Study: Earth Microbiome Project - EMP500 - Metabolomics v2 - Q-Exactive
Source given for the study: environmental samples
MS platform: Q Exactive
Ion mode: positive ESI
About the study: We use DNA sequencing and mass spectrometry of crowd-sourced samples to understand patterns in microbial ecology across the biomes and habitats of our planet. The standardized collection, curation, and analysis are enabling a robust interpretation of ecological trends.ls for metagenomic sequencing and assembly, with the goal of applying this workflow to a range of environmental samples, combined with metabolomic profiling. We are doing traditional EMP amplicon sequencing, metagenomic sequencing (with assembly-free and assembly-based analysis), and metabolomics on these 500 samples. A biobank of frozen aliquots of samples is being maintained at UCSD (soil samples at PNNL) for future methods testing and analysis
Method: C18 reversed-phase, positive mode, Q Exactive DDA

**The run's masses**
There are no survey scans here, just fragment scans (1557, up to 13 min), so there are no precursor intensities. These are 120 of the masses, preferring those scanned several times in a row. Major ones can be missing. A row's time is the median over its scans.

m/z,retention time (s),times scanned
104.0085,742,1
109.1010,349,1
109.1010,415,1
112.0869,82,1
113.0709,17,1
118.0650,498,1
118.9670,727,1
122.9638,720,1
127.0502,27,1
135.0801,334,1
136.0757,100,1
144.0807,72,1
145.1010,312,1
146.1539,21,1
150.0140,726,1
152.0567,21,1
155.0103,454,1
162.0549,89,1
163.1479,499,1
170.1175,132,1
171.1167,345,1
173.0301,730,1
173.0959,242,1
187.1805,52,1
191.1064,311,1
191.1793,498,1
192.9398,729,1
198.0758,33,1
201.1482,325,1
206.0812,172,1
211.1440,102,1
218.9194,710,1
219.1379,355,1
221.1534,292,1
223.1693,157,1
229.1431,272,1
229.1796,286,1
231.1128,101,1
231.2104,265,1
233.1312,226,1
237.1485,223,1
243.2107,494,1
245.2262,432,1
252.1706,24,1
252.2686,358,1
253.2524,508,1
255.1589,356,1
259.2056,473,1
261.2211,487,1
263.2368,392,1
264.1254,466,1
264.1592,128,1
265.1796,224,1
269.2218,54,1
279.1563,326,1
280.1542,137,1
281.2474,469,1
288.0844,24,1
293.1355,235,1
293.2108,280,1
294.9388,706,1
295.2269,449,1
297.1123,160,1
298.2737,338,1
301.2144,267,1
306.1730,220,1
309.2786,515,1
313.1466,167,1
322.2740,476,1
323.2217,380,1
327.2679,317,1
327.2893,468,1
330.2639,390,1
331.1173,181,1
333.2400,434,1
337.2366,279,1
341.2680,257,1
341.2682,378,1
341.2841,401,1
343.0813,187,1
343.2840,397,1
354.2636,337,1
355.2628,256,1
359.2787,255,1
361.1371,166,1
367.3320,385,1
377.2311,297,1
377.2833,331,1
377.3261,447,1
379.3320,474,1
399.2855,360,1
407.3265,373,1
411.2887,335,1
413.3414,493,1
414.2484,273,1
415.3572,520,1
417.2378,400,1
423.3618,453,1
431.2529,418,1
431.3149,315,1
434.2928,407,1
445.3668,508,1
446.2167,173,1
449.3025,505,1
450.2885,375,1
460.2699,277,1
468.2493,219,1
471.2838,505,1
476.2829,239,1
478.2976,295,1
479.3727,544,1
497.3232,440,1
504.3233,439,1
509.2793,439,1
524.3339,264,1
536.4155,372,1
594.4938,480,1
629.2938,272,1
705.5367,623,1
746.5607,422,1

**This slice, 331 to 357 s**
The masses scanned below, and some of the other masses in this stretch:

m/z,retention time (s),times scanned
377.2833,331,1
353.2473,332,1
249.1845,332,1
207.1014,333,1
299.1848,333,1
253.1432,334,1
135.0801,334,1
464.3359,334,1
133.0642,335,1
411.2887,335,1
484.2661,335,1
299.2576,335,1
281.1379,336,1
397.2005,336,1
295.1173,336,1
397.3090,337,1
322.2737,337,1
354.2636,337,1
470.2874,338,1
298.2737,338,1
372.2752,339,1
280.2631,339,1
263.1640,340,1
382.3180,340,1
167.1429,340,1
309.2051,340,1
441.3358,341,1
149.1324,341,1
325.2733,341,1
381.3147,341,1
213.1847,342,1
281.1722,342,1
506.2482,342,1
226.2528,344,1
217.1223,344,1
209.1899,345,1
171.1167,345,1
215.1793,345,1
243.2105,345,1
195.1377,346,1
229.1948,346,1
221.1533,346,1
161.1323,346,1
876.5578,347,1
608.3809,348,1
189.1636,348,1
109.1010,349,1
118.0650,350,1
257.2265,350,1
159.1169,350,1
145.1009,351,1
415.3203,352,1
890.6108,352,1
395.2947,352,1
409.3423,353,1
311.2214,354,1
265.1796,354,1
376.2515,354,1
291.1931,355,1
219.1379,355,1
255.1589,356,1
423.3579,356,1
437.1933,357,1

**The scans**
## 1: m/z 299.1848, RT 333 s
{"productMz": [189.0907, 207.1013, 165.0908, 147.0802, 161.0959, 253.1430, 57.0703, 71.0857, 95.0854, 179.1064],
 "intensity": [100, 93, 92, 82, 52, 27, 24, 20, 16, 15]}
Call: Ion formula probably C16H27O5+. Estimated probability 0.53.
Assigned peaks: 253.1430 C14H21O4+ (C2H6O lost); 179.1064 C11H15O2+; 165.0908 C10H13O2+; 161.0959 C11H13O+; 147.0802 C10H11O+; 95.0854 C7H11+; 71.0857 C5H11+; 57.0703 C4H9+
Possible structures for C16H26O5 [M+H]+ (probability): 0.09 CCOC(=O)CCC1CCCC(CCC(=O)OCC)C1=O; 0.03 CCOC(=O)CCCC=COC=CCCCC(=O)OCC (in silico); 0.88 other

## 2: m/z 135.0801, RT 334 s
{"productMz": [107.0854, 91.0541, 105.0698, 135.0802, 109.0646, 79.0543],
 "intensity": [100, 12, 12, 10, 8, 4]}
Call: C9H11O+; most likely C9H10O as [M+H]+. No structure assigned. Estimated probability 0.88. Class: Benzene and substituted derivatives.
Assigned peaks: 135.0802 C9H11O+ precursor; 109.0646 C7H9O+ (C2H2 lost); 107.0854 C8H11+ (CO lost); 105.0698 C8H9+ (CH2O lost); 91.0541 C7H7+ (C2H4O lost); 79.0543 C6H7+ (C3H4O lost)
Possible structures for C9H10O [M+H]+ (probability): 0.15 3,4-Dimethylbenzaldehyde, Cc1ccc(C=O)cc1C; 0.07 2,4-Dimethylbenzaldehyde, Cc1ccc(C=O)c(C)c1; 0.04 3,5-Dimethylbenzaldehyde, Cc1cc(C)cc(C=O)c1; 0.74 other

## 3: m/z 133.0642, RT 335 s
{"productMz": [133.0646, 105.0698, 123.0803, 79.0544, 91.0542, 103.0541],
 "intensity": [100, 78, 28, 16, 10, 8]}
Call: The ion is C9H9O+. Estimated probability 1.00. Class: Benzene and substituted derivatives.
Assigned peaks: 133.0646 C9H9O+ precursor; 105.0698 C8H9+ (CO lost); 103.0541 C8H7+ (CH2O lost); 91.0542 C7H7+ (C2H2O lost); 79.0544 C6H7+ (C3H2O lost)

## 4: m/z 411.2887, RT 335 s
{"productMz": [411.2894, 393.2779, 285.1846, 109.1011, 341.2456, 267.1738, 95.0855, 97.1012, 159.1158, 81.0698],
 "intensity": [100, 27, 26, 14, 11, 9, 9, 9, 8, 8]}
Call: The ion is C27H39O3+. Estimated probability 1.00. Class: Steroids and steroid derivatives.
Assigned peaks: 411.2894 C27H39O3+ precursor; 393.2779 C27H37O2+ (H2O lost); 285.1846 C19H25O2+; 267.1738 C19H23O+; 159.1158 C12H15+; 109.1011 C8H13+; 97.1012 C7H13+; 95.0855 C7H11+; 81.0698 C6H9+

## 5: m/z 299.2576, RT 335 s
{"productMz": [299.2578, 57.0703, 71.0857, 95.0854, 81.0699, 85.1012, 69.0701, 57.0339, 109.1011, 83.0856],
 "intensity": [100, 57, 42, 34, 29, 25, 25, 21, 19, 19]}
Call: The ion is C18H35O3+. Estimated probability 1.00. Class: Glycerolipids.
Assigned peaks: 299.2578 C18H35O3+ precursor; 109.1011 C8H13+; 95.0854 C7H11+; 85.1012 C6H13+; 83.0856 C6H11+; 81.0699 C6H9+; 71.0857 C5H11+; 69.0701 C5H9+; 57.0703 C4H9+; 57.0339 C3H5O+

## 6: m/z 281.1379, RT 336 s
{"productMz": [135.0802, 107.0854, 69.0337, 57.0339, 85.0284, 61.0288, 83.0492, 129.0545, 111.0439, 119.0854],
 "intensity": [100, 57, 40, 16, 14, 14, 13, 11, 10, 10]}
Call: The ion is C15H21O5+. Estimated probability 1.00.
Assigned peaks: 135.0802 C9H11O+; 129.0545 C6H9O3+; 119.0854 C9H11+; 111.0439 C6H7O2+; 107.0854 C8H11+; 85.0284 C4H5O2+; 83.0492 C5H7O+; 69.0337 C4H5O+; 61.0288 C2H5O2+; 57.0339 C3H5O+
Possible structures for C15H22O6 [M+H-H2O]+ (probability): 0.27 Cc1ccc(C2OC(CO)C(O)C(C(O)CO)O2)cc1C; 0.09 Cc1ccc(C2OCC(O)C(C(O)C(O)CO)O2)cc1C; 0.07 Cc1ccc(C2OCC(O)C(C(O)C(O)CO)O2)c(C)c1; 0.57 other

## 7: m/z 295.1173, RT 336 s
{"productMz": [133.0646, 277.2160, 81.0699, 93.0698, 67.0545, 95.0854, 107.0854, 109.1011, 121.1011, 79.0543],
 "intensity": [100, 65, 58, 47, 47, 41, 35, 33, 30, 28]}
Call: Ion formula probably C15H19O6+. Estimated probability 0.50.
Assigned peaks: 133.0646 C9H9O+; 109.1011 C8H13+; 107.0854 C8H11+; 95.0854 C7H11+; 93.0698 C7H9+; 81.0699 C6H9+; 79.0543 C6H7+; 67.0545 C5H7+

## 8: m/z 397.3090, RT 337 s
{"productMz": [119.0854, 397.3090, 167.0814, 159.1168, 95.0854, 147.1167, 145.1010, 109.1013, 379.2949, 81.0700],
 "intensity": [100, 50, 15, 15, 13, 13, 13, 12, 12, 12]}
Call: The ion is C27H41O2+. Estimated probability 1.00.
Assigned peaks: 397.3090 C27H41O2+ precursor; 159.1168 C12H15+; 147.1167 C11H15+; 145.1010 C11H13+; 119.0854 C9H11+; 109.1013 C8H13+; 95.0854 C7H11+; 81.0700 C6H9+

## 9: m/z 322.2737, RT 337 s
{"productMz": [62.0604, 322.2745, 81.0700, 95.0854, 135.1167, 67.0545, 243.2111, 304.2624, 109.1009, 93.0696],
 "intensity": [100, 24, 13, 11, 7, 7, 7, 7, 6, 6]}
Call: Tentatively the lipid NAE 18:3 (C20H35NO2, [M+H]+). Estimated probability 0.98.
Assigned peaks: 322.2745 C20H36NO2+ precursor; 304.2624 C20H34NO+ (H2O lost); 243.2111 C18H27+; 135.1167 C10H15+; 109.1009 C8H13+; 95.0854 C7H11+; 93.0696 C7H9+; 81.0700 C6H9+; 67.0545 C5H7+; 62.0604 C2H8NO+

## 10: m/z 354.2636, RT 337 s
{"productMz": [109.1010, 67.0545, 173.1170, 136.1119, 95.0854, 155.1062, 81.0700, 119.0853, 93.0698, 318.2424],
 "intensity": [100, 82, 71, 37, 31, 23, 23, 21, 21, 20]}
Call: The ion is C20H36NO4+. Estimated probability 1.00.
Assigned peaks: 318.2424 C20H32NO2+ (2 H2O lost); 173.1170 C9H17O3+; 155.1062 C9H15O2+; 136.1119 C9H14N+; 119.0853 C9H11+; 109.1010 C8H13+; 95.0854 C7H11+; 93.0698 C7H9+; 81.0700 C6H9+; 67.0545 C5H7+

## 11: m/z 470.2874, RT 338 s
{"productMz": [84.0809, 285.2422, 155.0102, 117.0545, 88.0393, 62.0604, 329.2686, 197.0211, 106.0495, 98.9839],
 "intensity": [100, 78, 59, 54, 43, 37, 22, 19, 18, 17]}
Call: Tentatively the lipid LPE 16:0;O (C21H44NO8P, [M+H]+). A better scan would help confirm this. Estimated probability 0.63.
Assigned peaks: 329.2686 C19H37O4+; 285.2422 C17H33O3+; 197.0211 C5H10O6P+; 155.0102 C3H8O5P+; 117.0545 C5H9O3+; 106.0495 C3H8NO3+; 98.9839 H4O4P+; 88.0393 C3H6NO2+; 84.0809 C5H10N+; 62.0604 C2H8NO+

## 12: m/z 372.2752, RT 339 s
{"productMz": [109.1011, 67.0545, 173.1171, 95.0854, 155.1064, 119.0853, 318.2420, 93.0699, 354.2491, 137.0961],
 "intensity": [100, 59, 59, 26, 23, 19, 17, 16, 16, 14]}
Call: Ion formula probably C20H38NO5+. Another ion of the same compound would help confirm this. Estimated probability 0.54.
Assigned peaks: 318.2420 C20H32NO2+ (3 H2O lost); 173.1171 C9H17O3+; 155.1064 C9H15O2+; 137.0961 C9H13O+; 119.0853 C9H11+; 109.1011 C8H13+; 95.0854 C7H11+; 93.0699 C7H9+; 67.0545 C5H7+

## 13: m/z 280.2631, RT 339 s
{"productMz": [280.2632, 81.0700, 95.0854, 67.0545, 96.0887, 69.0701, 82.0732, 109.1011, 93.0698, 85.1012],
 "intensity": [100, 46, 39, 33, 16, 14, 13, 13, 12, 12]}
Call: The ion is C18H34NO+. Estimated probability 0.95.
Assigned peaks: 280.2632 C18H34NO+ precursor; 109.1011 C8H13+; 95.0854 C7H11+; 93.0698 C7H9+; 85.1012 C6H13+; 81.0700 C6H9+; 69.0701 C5H9+; 67.0545 C5H7+

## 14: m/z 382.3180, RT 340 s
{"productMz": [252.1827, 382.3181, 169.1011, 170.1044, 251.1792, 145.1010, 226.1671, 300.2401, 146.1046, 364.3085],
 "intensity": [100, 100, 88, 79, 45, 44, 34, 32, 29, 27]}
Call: The ion is C27H41O+. The selected precursor is its M+1 isotope peak.

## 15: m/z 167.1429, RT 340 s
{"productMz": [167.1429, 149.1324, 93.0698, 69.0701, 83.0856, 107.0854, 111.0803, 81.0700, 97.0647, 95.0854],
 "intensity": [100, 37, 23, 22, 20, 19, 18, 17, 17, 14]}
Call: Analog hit: 12-Hydroxy lauric acid | O=C(O)CCCCCCCCCCCO | [M+H-2H2O]+ | delta -14.0157 | -CH2. That gives C11H19O+.
Assigned peaks: 167.1429 C11H19O+ precursor; 149.1324 C11H17+ (H2O lost); 111.0803 C7H11O+ (C4H8 lost); 107.0854 C8H11+ (C3H8O lost); 97.0647 C6H9O+ (C5H10 lost); 95.0854 C7H11+ (C4H8O lost); 93.0698 C7H9+ (C4H10O lost); 83.0856 C6H11+ (C5H8O lost); 81.0700 C6H9+ (C5H10O lost); 69.0701 C5H9+ (C6H10O lost)

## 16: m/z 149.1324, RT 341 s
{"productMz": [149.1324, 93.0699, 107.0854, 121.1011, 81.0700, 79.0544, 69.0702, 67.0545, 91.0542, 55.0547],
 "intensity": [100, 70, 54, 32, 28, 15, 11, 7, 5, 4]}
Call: The ion is C11H17+. Estimated probability 1.00.
Assigned peaks: 149.1324 C11H17+ precursor; 107.0854 C8H11+ (C3H6 lost); 93.0699 C7H9+ (C4H8 lost); 91.0542 C7H7+ (C4H10 lost); 81.0700 C6H9+ (C5H8 lost); 79.0544 C6H7+ (C5H10 lost); 69.0702 C5H9+ (C6H8 lost); 67.0545 C5H7+ (C6H10 lost); 55.0547 C4H7+ (C7H10 lost)

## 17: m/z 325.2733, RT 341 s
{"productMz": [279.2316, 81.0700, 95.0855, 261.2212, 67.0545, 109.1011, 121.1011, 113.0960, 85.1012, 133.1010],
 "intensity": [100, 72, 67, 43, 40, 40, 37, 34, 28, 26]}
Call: The ion is C20H37O3+. Estimated probability 1.00. Class: Fatty Acyls.
Assigned peaks: 279.2316 C18H31O2+ (C2H6O lost); 261.2212 C18H29O+; 133.1010 C10H13+; 113.0960 C7H13O+; 109.1011 C8H13+; 95.0855 C7H11+; 85.1012 C6H13+; 81.0700 C6H9+; 67.0545 C5H7+

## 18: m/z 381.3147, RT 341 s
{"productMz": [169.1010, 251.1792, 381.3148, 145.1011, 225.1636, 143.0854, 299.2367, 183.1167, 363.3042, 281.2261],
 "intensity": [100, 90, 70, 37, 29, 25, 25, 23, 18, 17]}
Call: The ion is C27H41O+. Estimated probability 0.99.
Assigned peaks: 381.3148 C27H41O+ precursor; 363.3042 C27H39+ (H2O lost); 299.2367 C21H31O+ (C6H10 lost); 281.2261 C21H29+; 251.1792 C19H23+; 225.1636 C17H21+; 183.1167 C14H15+; 169.1010 C13H13+; 145.1011 C11H13+; 143.0854 C11H11+

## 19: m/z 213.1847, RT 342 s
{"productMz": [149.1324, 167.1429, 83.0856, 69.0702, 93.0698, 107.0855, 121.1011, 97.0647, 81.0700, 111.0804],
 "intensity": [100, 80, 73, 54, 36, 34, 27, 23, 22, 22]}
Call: The ion is C13H25O2+. Estimated probability 1.00.
Assigned peaks: 167.1429 C11H19O+ (C2H6O lost); 149.1324 C11H17+; 111.0804 C7H11O+; 107.0855 C8H11+; 97.0647 C6H9O+; 93.0698 C7H9+; 83.0856 C6H11+; 81.0700 C6H9+; 69.0702 C5H9+

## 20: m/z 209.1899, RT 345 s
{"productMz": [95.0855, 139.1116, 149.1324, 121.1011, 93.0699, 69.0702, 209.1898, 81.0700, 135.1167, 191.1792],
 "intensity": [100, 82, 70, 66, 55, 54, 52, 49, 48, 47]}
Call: The ion is C14H25O+. Estimated probability 1.00. Class: Fatty Acyls.
Assigned peaks: 209.1898 C14H25O+ precursor; 191.1792 C14H23+ (H2O lost); 149.1324 C11H17+ (C3H8O lost); 139.1116 C9H15O+ (C5H10 lost); 135.1167 C10H15+ (C4H10O lost); 95.0855 C7H11+; 93.0699 C7H9+; 81.0700 C6H9+; 69.0702 C5H9+

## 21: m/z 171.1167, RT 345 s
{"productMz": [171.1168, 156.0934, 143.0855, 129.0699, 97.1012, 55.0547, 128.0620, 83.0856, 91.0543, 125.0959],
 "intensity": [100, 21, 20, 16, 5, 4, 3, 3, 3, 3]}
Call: The ion is C13H15+. Estimated probability 0.95.
Assigned peaks: 171.1168 C13H15+ precursor; 156.0934 C12H12+•; 143.0855 C11H11+ (C2H4 lost); 129.0699 C10H9+ (C3H6 lost); 128.0620 C10H8+•; 91.0543 C7H7+ (C6H8 lost); 83.0856 C6H11+ (C7H4 lost); 55.0547 C4H7+

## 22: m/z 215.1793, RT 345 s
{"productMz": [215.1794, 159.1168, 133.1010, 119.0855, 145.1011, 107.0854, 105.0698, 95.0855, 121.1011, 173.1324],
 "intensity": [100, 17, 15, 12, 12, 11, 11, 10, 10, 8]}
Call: The ion is C16H23+. Estimated probability 1.00.
Assigned peaks: 215.1794 C16H23+ precursor; 173.1324 C13H17+ (C3H6 lost); 159.1168 C12H15+ (C4H8 lost); 145.1011 C11H13+ (C5H10 lost); 133.1010 C10H13+ (C6H10 lost); 119.0855 C9H11+ (C7H12 lost); 107.0854 C8H11+; 105.0698 C8H9+; 95.0855 C7H11+

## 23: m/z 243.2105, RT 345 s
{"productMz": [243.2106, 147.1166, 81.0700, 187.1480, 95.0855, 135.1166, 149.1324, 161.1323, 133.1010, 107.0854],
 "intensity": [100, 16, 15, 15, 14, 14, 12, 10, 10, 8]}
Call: The ion is C18H27+. Estimated probability 1.00.
Assigned peaks: 243.2106 C18H27+ precursor; 187.1480 C14H19+ (C4H8 lost); 161.1323 C12H17+ (C6H10 lost); 149.1324 C11H17+ (C7H10 lost); 147.1166 C11H15+ (C7H12 lost); 135.1166 C10H15+; 133.1010 C10H13+; 107.0854 C8H11+; 95.0855 C7H11+; 81.0700 C6H9+

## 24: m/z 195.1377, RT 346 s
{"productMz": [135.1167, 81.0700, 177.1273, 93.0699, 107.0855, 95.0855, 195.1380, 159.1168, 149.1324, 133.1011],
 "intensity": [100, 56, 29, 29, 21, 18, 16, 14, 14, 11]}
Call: The ion is C12H19O2+. Estimated probability 1.00.
Assigned peaks: 195.1380 C12H19O2+ precursor; 177.1273 C12H17O+ (H2O lost); 159.1168 C12H15+ (2 H2O lost); 149.1324 C11H17+ (CH2O2 lost); 135.1167 C10H15+ (C2H4O2 lost); 133.1011 C10H13+ (C2H6O2 lost); 107.0855 C8H11+ (C4H8O2 lost); 95.0855 C7H11+; 93.0699 C7H9+; 81.0700 C6H9+

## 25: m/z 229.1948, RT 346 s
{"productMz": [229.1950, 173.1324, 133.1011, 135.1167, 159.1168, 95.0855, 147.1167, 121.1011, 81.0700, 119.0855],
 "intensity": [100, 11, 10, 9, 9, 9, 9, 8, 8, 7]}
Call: The ion is C17H25+. Estimated probability 0.99.
Assigned peaks: 229.1950 C17H25+ precursor; 173.1324 C13H17+ (C4H8 lost); 159.1168 C12H15+ (C5H10 lost); 147.1167 C11H15+ (C6H10 lost); 135.1167 C10H15+ (C7H10 lost); 133.1011 C10H13+ (C7H12 lost); 119.0855 C9H11+; 95.0855 C7H11+; 81.0700 C6H9+

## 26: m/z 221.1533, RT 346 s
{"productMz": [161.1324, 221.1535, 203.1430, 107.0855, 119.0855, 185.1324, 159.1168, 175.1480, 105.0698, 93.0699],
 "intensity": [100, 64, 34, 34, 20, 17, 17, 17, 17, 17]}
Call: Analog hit: Walleminone | C=C1CC(O)C(O)C(C)C(=O)CC2C1CC2(C)C | [M+H-H2O]+ | delta -14.0157 | -CH2. That gives C14H21O2+. The scaffold is a hypothesis.
Assigned peaks: 221.1535 C14H21O2+ precursor; 203.1430 C14H19O+ (H2O lost); 185.1324 C14H17+ (2 H2O lost); 175.1480 C13H19+ (CH2O2 lost); 161.1324 C12H17+ (C2H4O2 lost); 159.1168 C12H15+ (C2H6O2 lost); 119.0855 C9H11+; 107.0855 C8H11+; 105.0698 C8H9+; 93.0699 C7H9+

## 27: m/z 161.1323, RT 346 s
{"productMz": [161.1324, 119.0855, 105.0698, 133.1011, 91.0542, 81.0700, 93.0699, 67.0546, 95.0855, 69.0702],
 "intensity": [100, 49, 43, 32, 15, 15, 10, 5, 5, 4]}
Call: The ion is C12H17+. Estimated probability 0.99.
Assigned peaks: 161.1324 C12H17+ precursor; 133.1011 C10H13+ (C2H4 lost); 119.0855 C9H11+ (C3H6 lost); 105.0698 C8H9+ (C4H8 lost); 95.0855 C7H11+ (C5H6 lost); 93.0699 C7H9+ (C5H8 lost); 91.0542 C7H7+ (C5H10 lost); 81.0700 C6H9+ (C6H8 lost); 69.0702 C5H9+ (C7H8 lost); 67.0546 C5H7+ (C7H10 lost)

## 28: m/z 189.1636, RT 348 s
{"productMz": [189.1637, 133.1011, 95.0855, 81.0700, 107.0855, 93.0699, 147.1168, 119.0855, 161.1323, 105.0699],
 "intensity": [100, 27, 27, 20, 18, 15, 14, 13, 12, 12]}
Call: The ion is C14H21+. Estimated probability 1.00.
Assigned peaks: 189.1637 C14H21+ precursor; 161.1323 C12H17+ (C2H4 lost); 147.1168 C11H15+ (C3H6 lost); 133.1011 C10H13+ (C4H8 lost); 119.0855 C9H11+ (C5H10 lost); 107.0855 C8H11+ (C6H10 lost); 105.0699 C8H9+ (C6H12 lost); 95.0855 C7H11+ (C7H10 lost); 93.0699 C7H9+ (C7H12 lost); 81.0700 C6H9+

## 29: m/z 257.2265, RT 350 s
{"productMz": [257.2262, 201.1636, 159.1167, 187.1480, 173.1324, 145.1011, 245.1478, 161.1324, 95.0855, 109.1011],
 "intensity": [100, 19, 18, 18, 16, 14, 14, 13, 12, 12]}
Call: The ion is C19H29+. Estimated probability 1.00.
Assigned peaks: 257.2262 C19H29+ precursor; 201.1636 C15H21+ (C4H8 lost); 187.1480 C14H19+ (C5H10 lost); 173.1324 C13H17+ (C6H12 lost); 161.1324 C12H17+ (C7H12 lost); 159.1167 C12H15+ (C7H14 lost); 145.1011 C11H13+; 109.1011 C8H13+; 95.0855 C7H11+

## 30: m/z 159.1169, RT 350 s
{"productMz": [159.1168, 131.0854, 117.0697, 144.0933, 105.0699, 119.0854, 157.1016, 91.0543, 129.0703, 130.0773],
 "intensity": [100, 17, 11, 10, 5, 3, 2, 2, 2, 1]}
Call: The ion is C12H15+. Estimated probability 1.00.
Assigned peaks: 159.1168 C12H15+ precursor; 144.0933 C11H12+•; 131.0854 C10H11+ (C2H4 lost); 129.0703 C10H9+ (C2H6 lost); 119.0854 C9H11+ (C3H4 lost); 117.0697 C9H9+ (C3H6 lost); 105.0699 C8H9+ (C4H6 lost); 91.0543 C7H7+ (C5H8 lost)

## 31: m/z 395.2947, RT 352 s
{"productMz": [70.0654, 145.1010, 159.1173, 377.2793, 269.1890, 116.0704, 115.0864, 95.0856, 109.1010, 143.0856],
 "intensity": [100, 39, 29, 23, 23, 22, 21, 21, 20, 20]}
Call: Small ions: 159.1173 C12H15+, 145.1010 C11H13+, 143.0856 C11H11+, 116.0704 C5H10NO2+, 115.0864 C5H11N2O+, 109.1010 C8H13+, 95.0856 C7H11+, 70.0654 C4H8N+. No formula scored well. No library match.

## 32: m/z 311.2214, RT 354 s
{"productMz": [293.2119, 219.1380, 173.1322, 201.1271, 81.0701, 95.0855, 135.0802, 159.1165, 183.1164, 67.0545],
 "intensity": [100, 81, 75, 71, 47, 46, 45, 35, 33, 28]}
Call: The ion is C18H31O4+. Estimated probability 0.92.
Assigned peaks: 293.2119 C18H29O3+ (H2O lost); 159.1165 C12H15+; 135.0802 C9H11O+; 95.0855 C7H11+; 81.0701 C6H9+; 67.0545 C5H7+

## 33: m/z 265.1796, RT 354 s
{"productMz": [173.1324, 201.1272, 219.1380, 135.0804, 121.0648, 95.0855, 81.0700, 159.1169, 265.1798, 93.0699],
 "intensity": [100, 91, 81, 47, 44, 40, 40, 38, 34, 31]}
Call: The ion is C16H25O3+. Estimated probability 0.99.
Assigned peaks: 265.1798 C16H25O3+ precursor; 219.1380 C14H19O2+ (C2H6O lost); 201.1272 C14H17O+; 173.1324 C13H17+ (C3H8O3 lost); 159.1169 C12H15+; 135.0804 C9H11O+; 121.0648 C8H9O+; 95.0855 C7H11+; 93.0699 C7H9+; 81.0700 C6H9+
Possible structures for C16H26O4 [M+H-H2O]+ (probability): 0.13 ethyl 9-(3-hydroxy-5-oxocyclopenten-1-yl)nonanoate, CCOC(=O)CCCCCCCCC1=CC(O)CC1=O; 0.87 other

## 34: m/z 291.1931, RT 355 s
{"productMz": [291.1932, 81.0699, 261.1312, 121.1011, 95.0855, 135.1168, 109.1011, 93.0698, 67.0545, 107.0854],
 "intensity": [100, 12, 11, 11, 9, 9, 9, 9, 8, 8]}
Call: Small ions: 135.1168 C10H15+, 109.1011 C8H13+, 107.0854 C8H11+, 95.0855 C7H11+, 93.0698 C7H9+, 81.0699 C6H9+, 67.0545 C5H7+. No formula scored well. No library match.

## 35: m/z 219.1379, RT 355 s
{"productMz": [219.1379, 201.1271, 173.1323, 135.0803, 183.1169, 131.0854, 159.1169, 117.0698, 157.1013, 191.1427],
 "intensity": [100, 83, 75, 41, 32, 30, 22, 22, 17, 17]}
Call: The ion is C14H19O2+. Estimated probability 1.00.
Assigned peaks: 219.1379 C14H19O2+ precursor; 201.1271 C14H17O+ (H2O lost); 191.1427 C13H19O+ (CO lost); 183.1169 C14H15+ (2 H2O lost); 173.1323 C13H17+ (CH2O2 lost); 159.1169 C12H15+ (C2H4O2 lost); 157.1013 C12H13+ (C2H6O2 lost); 135.0803 C9H11O+ (C5H8O lost); 131.0854 C10H11+ (C4H8O2 lost); 117.0698 C9H9+

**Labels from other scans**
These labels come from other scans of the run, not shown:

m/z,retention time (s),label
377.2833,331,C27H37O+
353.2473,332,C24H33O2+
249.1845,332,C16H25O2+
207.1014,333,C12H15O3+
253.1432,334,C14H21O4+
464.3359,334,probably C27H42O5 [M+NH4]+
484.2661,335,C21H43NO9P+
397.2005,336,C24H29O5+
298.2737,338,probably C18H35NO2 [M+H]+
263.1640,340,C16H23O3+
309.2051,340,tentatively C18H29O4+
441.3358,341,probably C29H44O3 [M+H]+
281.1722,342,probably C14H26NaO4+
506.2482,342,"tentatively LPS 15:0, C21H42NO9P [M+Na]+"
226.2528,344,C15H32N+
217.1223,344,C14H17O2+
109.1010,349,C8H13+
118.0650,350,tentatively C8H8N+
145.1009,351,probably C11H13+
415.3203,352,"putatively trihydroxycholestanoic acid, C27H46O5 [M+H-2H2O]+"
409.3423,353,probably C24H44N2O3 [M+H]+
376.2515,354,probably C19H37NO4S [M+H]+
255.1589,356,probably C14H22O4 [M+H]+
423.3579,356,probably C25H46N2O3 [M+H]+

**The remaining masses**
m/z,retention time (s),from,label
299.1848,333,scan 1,tentatively C16H27O5+
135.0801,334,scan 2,probably C9H10O [M+H]+
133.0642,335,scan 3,C9H9O+
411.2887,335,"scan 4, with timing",probably [M+H-2H2O]+ of the molecule that gives 464.3359 (C27H42O5)
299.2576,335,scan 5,C18H35O3+
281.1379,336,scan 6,C15H21O5+
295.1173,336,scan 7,tentatively C15H19O6+
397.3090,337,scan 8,C27H41O2+
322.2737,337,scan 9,"tentatively NAE 18:3, C20H35NO2 [M+H]+"
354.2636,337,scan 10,C20H36NO4+
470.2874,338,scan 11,"tentatively LPE 16:0;O, C21H44NO8P [M+H]+"
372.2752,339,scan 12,tentatively C20H38NO5+
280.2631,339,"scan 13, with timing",probably [M+H-H2O]+ of the molecule that gives 298.2737 (C18H35NO2)
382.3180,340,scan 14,perhaps an isotope peak of C27H41O+
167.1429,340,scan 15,C11H19O+
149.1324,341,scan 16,C11H17+
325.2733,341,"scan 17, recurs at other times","C20H37O3+ (perhaps background, or a peak's tail)"
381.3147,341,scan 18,C27H41O+
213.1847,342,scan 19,C13H25O2+
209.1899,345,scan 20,C14H25O+
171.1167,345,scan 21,C13H15+
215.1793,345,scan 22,C16H23+
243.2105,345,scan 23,C18H27+
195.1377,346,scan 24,C12H19O2+
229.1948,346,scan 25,C17H25+
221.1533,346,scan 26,C14H21O2+
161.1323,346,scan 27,C12H17+
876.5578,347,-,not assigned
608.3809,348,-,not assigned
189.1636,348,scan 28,C14H21+
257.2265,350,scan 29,C19H29+
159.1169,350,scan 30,C12H15+
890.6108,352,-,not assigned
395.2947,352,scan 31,not assigned
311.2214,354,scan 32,C18H31O4+
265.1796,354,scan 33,C16H25O3+
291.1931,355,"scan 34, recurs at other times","not assigned (perhaps background, or a peak's tail)"
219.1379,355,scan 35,C14H19O2+
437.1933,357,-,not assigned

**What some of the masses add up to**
- At 334 s, 2 masses probably come from one molecule, C27H42O5: 464.3359 [M+NH4]+ and 411.2887 [M+H-2H2O]+.
- At 338 s, 2 masses probably come from one molecule, C18H35NO2: 298.2737 [M+H]+ and 280.2631 [M+H-H2O]+.